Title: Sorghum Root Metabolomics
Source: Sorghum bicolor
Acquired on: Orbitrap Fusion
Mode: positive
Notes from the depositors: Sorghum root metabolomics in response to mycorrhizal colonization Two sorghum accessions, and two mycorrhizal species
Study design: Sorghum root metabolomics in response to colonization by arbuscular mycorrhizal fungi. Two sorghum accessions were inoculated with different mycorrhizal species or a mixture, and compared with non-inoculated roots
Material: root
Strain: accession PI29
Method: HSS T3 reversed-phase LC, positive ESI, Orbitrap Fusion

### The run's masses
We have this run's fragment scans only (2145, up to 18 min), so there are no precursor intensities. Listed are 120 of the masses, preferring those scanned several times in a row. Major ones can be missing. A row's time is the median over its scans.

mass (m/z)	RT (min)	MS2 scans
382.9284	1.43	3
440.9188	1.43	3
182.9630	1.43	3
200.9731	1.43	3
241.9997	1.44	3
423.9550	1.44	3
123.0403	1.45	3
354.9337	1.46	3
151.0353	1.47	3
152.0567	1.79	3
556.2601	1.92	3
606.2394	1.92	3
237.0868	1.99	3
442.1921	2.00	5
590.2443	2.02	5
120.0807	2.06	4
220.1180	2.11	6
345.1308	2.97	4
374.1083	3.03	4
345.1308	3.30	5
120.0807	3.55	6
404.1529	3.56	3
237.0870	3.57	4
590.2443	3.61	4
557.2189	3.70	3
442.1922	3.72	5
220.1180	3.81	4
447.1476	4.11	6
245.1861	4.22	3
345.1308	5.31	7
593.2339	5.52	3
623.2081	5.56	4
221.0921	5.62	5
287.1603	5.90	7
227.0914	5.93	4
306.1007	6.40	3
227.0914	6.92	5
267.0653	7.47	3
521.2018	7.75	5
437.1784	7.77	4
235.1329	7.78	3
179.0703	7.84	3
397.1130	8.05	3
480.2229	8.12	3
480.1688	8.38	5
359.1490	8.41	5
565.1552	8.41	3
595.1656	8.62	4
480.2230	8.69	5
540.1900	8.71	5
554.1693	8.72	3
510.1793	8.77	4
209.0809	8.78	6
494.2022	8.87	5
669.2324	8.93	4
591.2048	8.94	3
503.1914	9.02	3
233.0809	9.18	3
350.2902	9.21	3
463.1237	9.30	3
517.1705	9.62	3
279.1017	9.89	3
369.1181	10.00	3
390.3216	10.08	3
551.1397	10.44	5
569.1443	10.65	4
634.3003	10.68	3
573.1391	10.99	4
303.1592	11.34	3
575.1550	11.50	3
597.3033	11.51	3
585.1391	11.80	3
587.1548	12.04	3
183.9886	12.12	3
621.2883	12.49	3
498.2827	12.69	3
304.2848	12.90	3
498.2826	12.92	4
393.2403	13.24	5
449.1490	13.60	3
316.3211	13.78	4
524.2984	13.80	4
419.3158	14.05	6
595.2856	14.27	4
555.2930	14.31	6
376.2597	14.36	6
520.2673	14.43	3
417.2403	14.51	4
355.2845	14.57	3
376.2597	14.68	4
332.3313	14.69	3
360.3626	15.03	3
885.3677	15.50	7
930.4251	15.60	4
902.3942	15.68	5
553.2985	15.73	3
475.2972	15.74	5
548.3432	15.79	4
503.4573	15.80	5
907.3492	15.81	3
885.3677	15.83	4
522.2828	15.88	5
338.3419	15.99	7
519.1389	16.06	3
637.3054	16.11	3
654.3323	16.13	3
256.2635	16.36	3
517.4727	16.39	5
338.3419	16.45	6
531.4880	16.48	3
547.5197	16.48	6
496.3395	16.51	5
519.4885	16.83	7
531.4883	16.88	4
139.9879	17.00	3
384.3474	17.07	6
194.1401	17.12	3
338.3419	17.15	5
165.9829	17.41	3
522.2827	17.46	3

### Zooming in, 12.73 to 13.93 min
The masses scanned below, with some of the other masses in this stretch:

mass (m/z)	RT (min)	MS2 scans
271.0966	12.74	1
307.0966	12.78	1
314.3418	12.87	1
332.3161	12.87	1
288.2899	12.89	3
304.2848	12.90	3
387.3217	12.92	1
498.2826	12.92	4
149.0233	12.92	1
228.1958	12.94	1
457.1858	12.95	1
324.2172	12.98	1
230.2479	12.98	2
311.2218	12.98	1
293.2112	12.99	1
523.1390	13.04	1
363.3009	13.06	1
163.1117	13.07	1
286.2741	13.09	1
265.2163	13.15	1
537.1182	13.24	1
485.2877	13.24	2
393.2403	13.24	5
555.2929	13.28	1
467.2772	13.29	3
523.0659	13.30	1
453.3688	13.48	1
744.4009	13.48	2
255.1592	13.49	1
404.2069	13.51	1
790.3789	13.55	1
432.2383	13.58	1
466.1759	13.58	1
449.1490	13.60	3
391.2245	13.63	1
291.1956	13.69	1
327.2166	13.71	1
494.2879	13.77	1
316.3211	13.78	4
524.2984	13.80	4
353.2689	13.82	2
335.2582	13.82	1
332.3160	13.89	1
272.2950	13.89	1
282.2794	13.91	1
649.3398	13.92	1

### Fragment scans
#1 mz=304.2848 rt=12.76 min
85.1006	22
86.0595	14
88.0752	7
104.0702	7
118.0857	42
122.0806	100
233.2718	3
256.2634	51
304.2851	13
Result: Composition C17H38NO3+; not identified further.
Peak assignments:
85.1006 C6H13+
86.0595 C4H8NO+
88.0752 C4H10NO+
104.0702 C4H10NO2+
118.0857 C5H12NO2+
122.0806 C4H12NO3+
256.2634 C16H34NO+
304.2851 C17H38NO3+ precursor

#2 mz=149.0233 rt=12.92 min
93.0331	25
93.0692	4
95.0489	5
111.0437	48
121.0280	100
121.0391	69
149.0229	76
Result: Composition C8H5O3+; not identified further.
Peak assignments:
93.0331 C6H5O+
121.0280 C7H5O2+
149.0229 C8H5O3+ precursor

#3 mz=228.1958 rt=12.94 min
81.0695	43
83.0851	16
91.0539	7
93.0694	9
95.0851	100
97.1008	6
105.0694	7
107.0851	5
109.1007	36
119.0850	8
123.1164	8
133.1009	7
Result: Composition C13H26NO2+; not identified further.
Peak assignments:
81.0695 C6H9+
83.0851 C6H11+
91.0539 C7H7+
93.0694 C7H9+
95.0851 C7H11+
97.1008 C7H13+
105.0694 C8H9+
107.0851 C8H11+
109.1007 C8H13+
119.0850 C9H11+
123.1164 C9H15+
133.1009 C10H13+

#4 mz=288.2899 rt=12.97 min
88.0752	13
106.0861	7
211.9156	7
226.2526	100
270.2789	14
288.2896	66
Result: Composition C17H38NO2+; not identified further.
Peak assignments:
88.0752 C4H10NO+
106.0861 C4H12NO2+
226.2526 C15H32N+
270.2789 C17H36NO+
288.2896 C17H38NO2+ precursor

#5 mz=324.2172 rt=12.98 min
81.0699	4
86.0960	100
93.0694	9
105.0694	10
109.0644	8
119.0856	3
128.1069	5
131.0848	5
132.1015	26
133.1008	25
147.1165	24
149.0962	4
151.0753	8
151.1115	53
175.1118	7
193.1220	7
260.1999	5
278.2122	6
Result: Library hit: JA-L-Ile; C18H29NO4; [M+H]+; CCC=CCC1C(=O)CCC1CC(=O)NC(C(=O)O)C(C)CC. Stereochemistry is not determined.
Peak assignments:
81.0699 C6H9+
86.0960 C5H12N+
93.0694 C7H9+
105.0694 C8H9+
109.0644 C7H9O+
119.0856 C9H11+
128.1069 C7H14NO+
131.0848 C10H11+
132.1015 C6H14NO2+
133.1008 C10H13+
147.1165 C11H15+
149.0962 C10H13O+
151.1115 C10H15O+
175.1118 C12H15O+
193.1220 C12H17O2+
260.1999 C17H26NO+

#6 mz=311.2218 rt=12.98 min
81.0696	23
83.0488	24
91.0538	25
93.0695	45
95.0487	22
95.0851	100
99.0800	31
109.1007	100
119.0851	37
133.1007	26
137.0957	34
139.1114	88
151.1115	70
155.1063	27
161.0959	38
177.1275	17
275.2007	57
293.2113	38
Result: Composition C18H31O4+; not identified further.
Peak assignments:
81.0696 C6H9+
83.0488 C5H7O+
91.0538 C7H7+
93.0695 C7H9+
95.0487 C6H7O+
95.0851 C7H11+
99.0800 C6H11O+
109.1007 C8H13+
119.0851 C9H11+
133.1007 C10H13+
137.0957 C9H13O+
139.1114 C9H15O+
151.1115 C10H15O+
155.1063 C9H15O2+
161.0959 C11H13O+
177.1275 C12H17O+
275.2007 C18H27O2+

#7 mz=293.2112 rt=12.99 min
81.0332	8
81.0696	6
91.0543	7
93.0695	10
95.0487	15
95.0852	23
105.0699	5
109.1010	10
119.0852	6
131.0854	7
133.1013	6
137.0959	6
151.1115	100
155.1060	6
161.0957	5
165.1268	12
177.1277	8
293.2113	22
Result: Composition C18H29O3+; not identified further.
Peak assignments:
81.0332 C5H5O+
81.0696 C6H9+
91.0543 C7H7+
93.0695 C7H9+
95.0487 C6H7O+
95.0852 C7H11+
105.0699 C8H9+
109.1010 C8H13+
119.0852 C9H11+
131.0854 C10H11+
133.1013 C10H13+
137.0959 C9H13O+
151.1115 C10H15O+
155.1060 C9H15O2+
161.0957 C11H13O+
165.1268 C11H17O+
177.1277 C12H17O+
293.2113 C18H29O3+ precursor

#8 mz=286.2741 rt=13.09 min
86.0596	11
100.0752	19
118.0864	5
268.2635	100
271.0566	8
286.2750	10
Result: Likely formula C17H35NO2 ([M+H]+, ion C17H36NO2+).
Peak assignments:
86.0596 C4H8NO+
100.0752 C5H10NO+
118.0864 C5H12NO2+
268.2635 C17H34NO+
286.2750 C17H36NO2+ precursor

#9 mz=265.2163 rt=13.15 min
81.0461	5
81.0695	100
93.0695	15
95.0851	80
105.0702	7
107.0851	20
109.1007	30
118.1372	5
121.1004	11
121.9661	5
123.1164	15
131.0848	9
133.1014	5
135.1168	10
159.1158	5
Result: Composition C17H29O2+; not identified further.
Peak assignments:
81.0695 C6H9+
93.0695 C7H9+
95.0851 C7H11+
105.0702 C8H9+
107.0851 C8H11+
109.1007 C8H13+
121.1004 C9H13+
123.1164 C9H15+
131.0848 C10H11+
133.1014 C10H13+
135.1168 C10H15+

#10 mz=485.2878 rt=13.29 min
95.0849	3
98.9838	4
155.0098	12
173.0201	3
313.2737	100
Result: C22H45O9P, [M+H]+: LPG 16:0 or an isomer (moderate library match).
Peak assignments:
155.0098 C3H8O5P+
173.0201 C3H10O6P+
313.2737 C19H37O3+

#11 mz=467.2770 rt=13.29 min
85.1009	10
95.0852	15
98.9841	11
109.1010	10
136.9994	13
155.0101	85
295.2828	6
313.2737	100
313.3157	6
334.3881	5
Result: Comes out with scan 10, and together they fit one molecule, C22H45O9P, as [M+H]+ there and [M+H-H2O]+ here. The ion is then C22H44O8P+.
Peak assignments:
85.1009 C6H13+
95.0852 C7H11+
98.9841 H4O4P+
109.1010 C8H13+
136.9994 C3H6O4P+
155.0101 C3H8O5P+
313.2737 C19H37O3+

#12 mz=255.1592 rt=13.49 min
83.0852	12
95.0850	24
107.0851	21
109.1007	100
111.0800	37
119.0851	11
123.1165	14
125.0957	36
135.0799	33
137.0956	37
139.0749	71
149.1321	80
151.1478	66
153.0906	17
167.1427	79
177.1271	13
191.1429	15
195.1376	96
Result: Composition C14H23O4+; not identified further.
Peak assignments:
83.0852 C6H11+
95.0850 C7H11+
107.0851 C8H11+
109.1007 C8H13+
111.0800 C7H11O+
119.0851 C9H11+
123.1165 C9H15+
125.0957 C8H13O+
135.0799 C9H11O+
137.0956 C9H13O+
139.0749 C8H11O2+
149.1321 C11H17+
151.1478 C11H19+
153.0906 C9H13O2+
167.1427 C11H19O+
177.1271 C12H17O+
191.1429 C13H19O+
195.1376 C12H19O2+

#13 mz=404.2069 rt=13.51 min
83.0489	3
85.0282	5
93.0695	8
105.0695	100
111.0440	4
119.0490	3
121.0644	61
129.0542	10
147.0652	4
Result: Composition C22H30NO6+; not identified further.
Peak assignments:
85.0282 C4H5O2+
93.0695 C7H9+
105.0695 C8H9+
111.0440 C6H7O2+
121.0644 C8H9O+
129.0542 C6H9O3+
147.0652 C6H11O4+

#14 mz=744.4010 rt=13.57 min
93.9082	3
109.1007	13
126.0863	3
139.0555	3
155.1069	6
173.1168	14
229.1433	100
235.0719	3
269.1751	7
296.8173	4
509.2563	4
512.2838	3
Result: Low-mass fragments fit 173.1168 C9H17O3+, 109.1007 C8H13+. No formula scored well. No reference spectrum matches.

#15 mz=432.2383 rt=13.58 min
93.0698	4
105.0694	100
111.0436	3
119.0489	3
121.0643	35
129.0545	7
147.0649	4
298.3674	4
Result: Likely formula C24H30O6 ([M+NH4]+, ion C24H34NO6+).
Peak assignments:
105.0694 C8H9+
121.0643 C8H9O+
129.0545 C6H9O3+

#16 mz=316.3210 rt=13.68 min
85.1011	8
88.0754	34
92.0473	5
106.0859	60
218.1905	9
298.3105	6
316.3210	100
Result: Composition C19H42NO2+; not identified further.
Peak assignments:
85.1011 C6H13+
316.3210 C19H42NO2+ precursor

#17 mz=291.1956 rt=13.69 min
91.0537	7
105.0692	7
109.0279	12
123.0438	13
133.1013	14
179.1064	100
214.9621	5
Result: Composition C18H27O3+; not identified further.
Peak assignments:
91.0537 C7H7+
105.0692 C8H9+
109.0279 C6H5O2+
123.0438 C7H7O2+
133.1013 C10H13+
179.1064 C11H15O2+

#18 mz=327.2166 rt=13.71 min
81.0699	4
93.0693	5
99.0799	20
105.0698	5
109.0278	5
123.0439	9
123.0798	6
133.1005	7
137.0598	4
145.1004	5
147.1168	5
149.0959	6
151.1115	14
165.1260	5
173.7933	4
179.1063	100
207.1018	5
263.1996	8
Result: Composition C18H31O5+; not identified further.
Peak assignments:
81.0699 C6H9+
93.0693 C7H9+
99.0799 C6H11O+
105.0698 C8H9+
109.0278 C6H5O2+
123.0439 C7H7O2+
123.0798 C8H11O+
133.1005 C10H13+
137.0598 C8H9O2+
145.1004 C11H13+
147.1168 C11H15+
149.0959 C10H13O+
151.1115 C10H15O+
165.1260 C11H17O+
179.1063 C11H15O2+
263.1996 C17H27O2+

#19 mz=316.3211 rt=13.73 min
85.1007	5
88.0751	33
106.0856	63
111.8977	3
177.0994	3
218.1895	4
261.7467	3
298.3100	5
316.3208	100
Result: Composition C19H42NO2+; not identified further.
Peak assignments:
85.1007 C6H13+
298.3100 C19H40NO+
316.3208 C19H42NO2+ precursor

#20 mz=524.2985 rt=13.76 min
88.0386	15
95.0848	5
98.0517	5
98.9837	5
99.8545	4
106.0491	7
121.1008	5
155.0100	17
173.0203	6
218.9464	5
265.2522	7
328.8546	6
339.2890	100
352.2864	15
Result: [M+H]+ of C24H46NO9P. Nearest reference: LPS 18:1; the fit is partial.
Peak assignments:
88.0386 C3H6NO2+
98.9837 H4O4P+
106.0491 C3H8NO3+
121.1008 C9H13+
155.0100 C3H8O5P+
173.0203 C3H10O6P+
265.2522 C18H33O+
339.2890 C21H39O3+

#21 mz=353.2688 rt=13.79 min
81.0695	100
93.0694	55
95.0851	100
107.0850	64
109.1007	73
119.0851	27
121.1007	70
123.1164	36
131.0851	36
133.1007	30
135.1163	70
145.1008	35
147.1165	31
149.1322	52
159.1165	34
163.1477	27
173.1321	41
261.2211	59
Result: Lipid MG 18:3 (C21H36O4, [M+H]+); chains and positions are not fixed.
Peak assignments:
81.0695 C6H9+
93.0694 C7H9+
95.0851 C7H11+
107.0850 C8H11+
109.1007 C8H13+
119.0851 C9H11+
121.1007 C9H13+
123.1164 C9H15+
131.0851 C10H11+
133.1007 C10H13+
135.1163 C10H15+
145.1008 C11H13+
147.1165 C11H15+
149.1322 C11H17+
159.1165 C12H15+
163.1477 C12H19+
173.1321 C13H17+
261.2211 C18H29O+

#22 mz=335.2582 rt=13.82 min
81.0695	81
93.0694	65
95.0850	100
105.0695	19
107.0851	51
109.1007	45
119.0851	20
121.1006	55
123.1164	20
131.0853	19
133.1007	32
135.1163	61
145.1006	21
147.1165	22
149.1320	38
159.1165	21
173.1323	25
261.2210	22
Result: Appears at about the same time as scan 21, and together they fit one molecule, C21H36O4, as [M+H]+ there and [M+H-H2O]+ here. That would make the ion C21H35O3+.
Peak assignments:
81.0695 C6H9+
93.0694 C7H9+
95.0850 C7H11+
105.0695 C8H9+
107.0851 C8H11+
109.1007 C8H13+
119.0851 C9H11+
121.1006 C9H13+
123.1164 C9H15+
131.0853 C10H11+
133.1007 C10H13+
135.1163 C10H15+
145.1006 C11H13+
147.1165 C11H15+
149.1320 C11H17+
159.1165 C12H15+
173.1323 C13H17+
261.2210 C18H29O+

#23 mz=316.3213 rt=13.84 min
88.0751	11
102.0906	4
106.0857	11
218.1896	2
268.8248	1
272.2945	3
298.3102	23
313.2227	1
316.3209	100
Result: Composition C19H42NO2+; not identified further.
Peak assignments:
272.2945 C17H38NO+
298.3102 C19H40NO+
316.3209 C19H42NO2+ precursor

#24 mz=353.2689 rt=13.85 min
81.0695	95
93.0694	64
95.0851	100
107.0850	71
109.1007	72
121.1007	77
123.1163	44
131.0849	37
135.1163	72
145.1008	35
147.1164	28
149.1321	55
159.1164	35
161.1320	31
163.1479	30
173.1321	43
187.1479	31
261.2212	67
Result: Lipid MG 18:3 (C21H36O4, [M+H]+); chains and positions are not fixed.
Peak assignments:
81.0695 C6H9+
93.0694 C7H9+
95.0851 C7H11+
107.0850 C8H11+
109.1007 C8H13+
121.1007 C9H13+
123.1163 C9H15+
131.0849 C10H11+
135.1163 C10H15+
145.1008 C11H13+
147.1164 C11H15+
149.1321 C11H17+
159.1164 C12H15+
161.1320 C12H17+
163.1479 C12H19+
173.1321 C13H17+
187.1479 C14H19+
261.2212 C18H29O+

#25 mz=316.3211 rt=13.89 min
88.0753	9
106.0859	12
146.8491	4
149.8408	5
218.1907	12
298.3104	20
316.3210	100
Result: Composition C19H42NO2+; not identified further.
Peak assignments:
88.0753 C4H10NO+
106.0859 C4H12NO2+
298.3104 C19H40NO+
316.3210 C19H42NO2+ precursor

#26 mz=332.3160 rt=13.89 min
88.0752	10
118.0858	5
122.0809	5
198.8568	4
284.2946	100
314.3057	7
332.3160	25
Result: Likely formula C19H41NO3 ([M+H]+, ion C19H42NO3+).
Peak assignments:
88.0752 C4H10NO+
118.0858 C5H12NO2+
122.0809 C4H12NO3+
284.2946 C18H38NO+
332.3160 C19H42NO3+ precursor
Candidates for C19H41NO3 [M+H]+, with the chance of each:
CCCCCCCCCCCCCCC[N+]([O-])(CCO)CCO (in silico), p=0.20
none of these, p=0.80

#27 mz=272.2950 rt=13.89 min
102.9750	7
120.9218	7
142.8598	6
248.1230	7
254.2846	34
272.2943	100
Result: Composition C17H38NO+; not identified further.

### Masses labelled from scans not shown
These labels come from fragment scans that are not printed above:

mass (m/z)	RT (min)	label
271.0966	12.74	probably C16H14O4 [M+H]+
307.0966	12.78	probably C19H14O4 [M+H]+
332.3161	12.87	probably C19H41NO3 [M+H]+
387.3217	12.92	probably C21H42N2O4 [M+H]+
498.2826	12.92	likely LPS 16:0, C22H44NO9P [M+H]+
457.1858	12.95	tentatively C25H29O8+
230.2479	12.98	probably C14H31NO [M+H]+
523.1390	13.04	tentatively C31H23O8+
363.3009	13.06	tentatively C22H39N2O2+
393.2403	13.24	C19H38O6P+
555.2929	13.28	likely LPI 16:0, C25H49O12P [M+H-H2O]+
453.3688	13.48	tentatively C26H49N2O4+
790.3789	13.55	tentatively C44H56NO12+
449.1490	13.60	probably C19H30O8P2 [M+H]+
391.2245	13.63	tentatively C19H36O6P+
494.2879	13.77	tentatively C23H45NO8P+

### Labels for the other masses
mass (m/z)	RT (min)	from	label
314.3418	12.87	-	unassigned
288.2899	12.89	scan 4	C17H38NO2+
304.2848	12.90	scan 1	C17H38NO3+
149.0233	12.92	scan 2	C8H5O3+
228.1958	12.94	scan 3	C13H26NO2+
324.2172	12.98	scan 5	putatively JA-L-Ile or an isomer, C18H29NO4 [M+H]+
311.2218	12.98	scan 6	C18H31O4+
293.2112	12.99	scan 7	C18H29O3+
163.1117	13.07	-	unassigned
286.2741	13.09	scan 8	probably C17H35NO2 [M+H]+
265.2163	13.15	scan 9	C17H29O2+
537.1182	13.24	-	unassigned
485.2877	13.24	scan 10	tentatively LPG 16:0 or an isomer, C22H45O9P [M+H]+
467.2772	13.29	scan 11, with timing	probably [M+H-H2O]+ of the molecule that gives 485.2877 (tentatively LPG 16:0 or an isomer)
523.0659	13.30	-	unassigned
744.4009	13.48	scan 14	unassigned
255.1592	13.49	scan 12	C14H23O4+
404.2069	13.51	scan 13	C22H30NO6+
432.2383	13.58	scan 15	probably C24H30O6 [M+NH4]+
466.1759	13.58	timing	probably [M+NH4]+ of the molecule that gives 449.1490 (C19H30O8P2)
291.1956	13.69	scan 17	C18H27O3+
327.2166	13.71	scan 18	C18H31O5+
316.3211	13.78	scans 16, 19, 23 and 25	C19H42NO2+
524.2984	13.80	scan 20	tentatively LPS 18:1 or an isomer, C24H46NO9P [M+H]+
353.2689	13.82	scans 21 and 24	MG 18:3, C21H36O4 [M+H]+
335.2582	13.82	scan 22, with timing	probably [M+H-H2O]+ of the molecule that gives 353.2689 (MG 18:3)
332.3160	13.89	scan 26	probably C19H41NO3 [M+H]+
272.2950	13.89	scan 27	probably C17H38NO+
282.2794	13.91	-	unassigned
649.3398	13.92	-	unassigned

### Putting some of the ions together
- At 13.24 min, 2 masses probably come from one molecule, tentatively LPG 16:0 or an isomer (C22H45O9P): 485.2877 [M+H]+ and 467.2772 [M+H-H2O]+.
- At 13.60 min, 2 masses probably come from one molecule, C19H30O8P2: 449.1490 [M+H]+ and 466.1759 [M+NH4]+.
- At 13.82 min, 2 masses probably come from one molecule, MG 18:3 (C21H36O4): 353.2689 [M+H]+ and 335.2582 [M+H-H2O]+.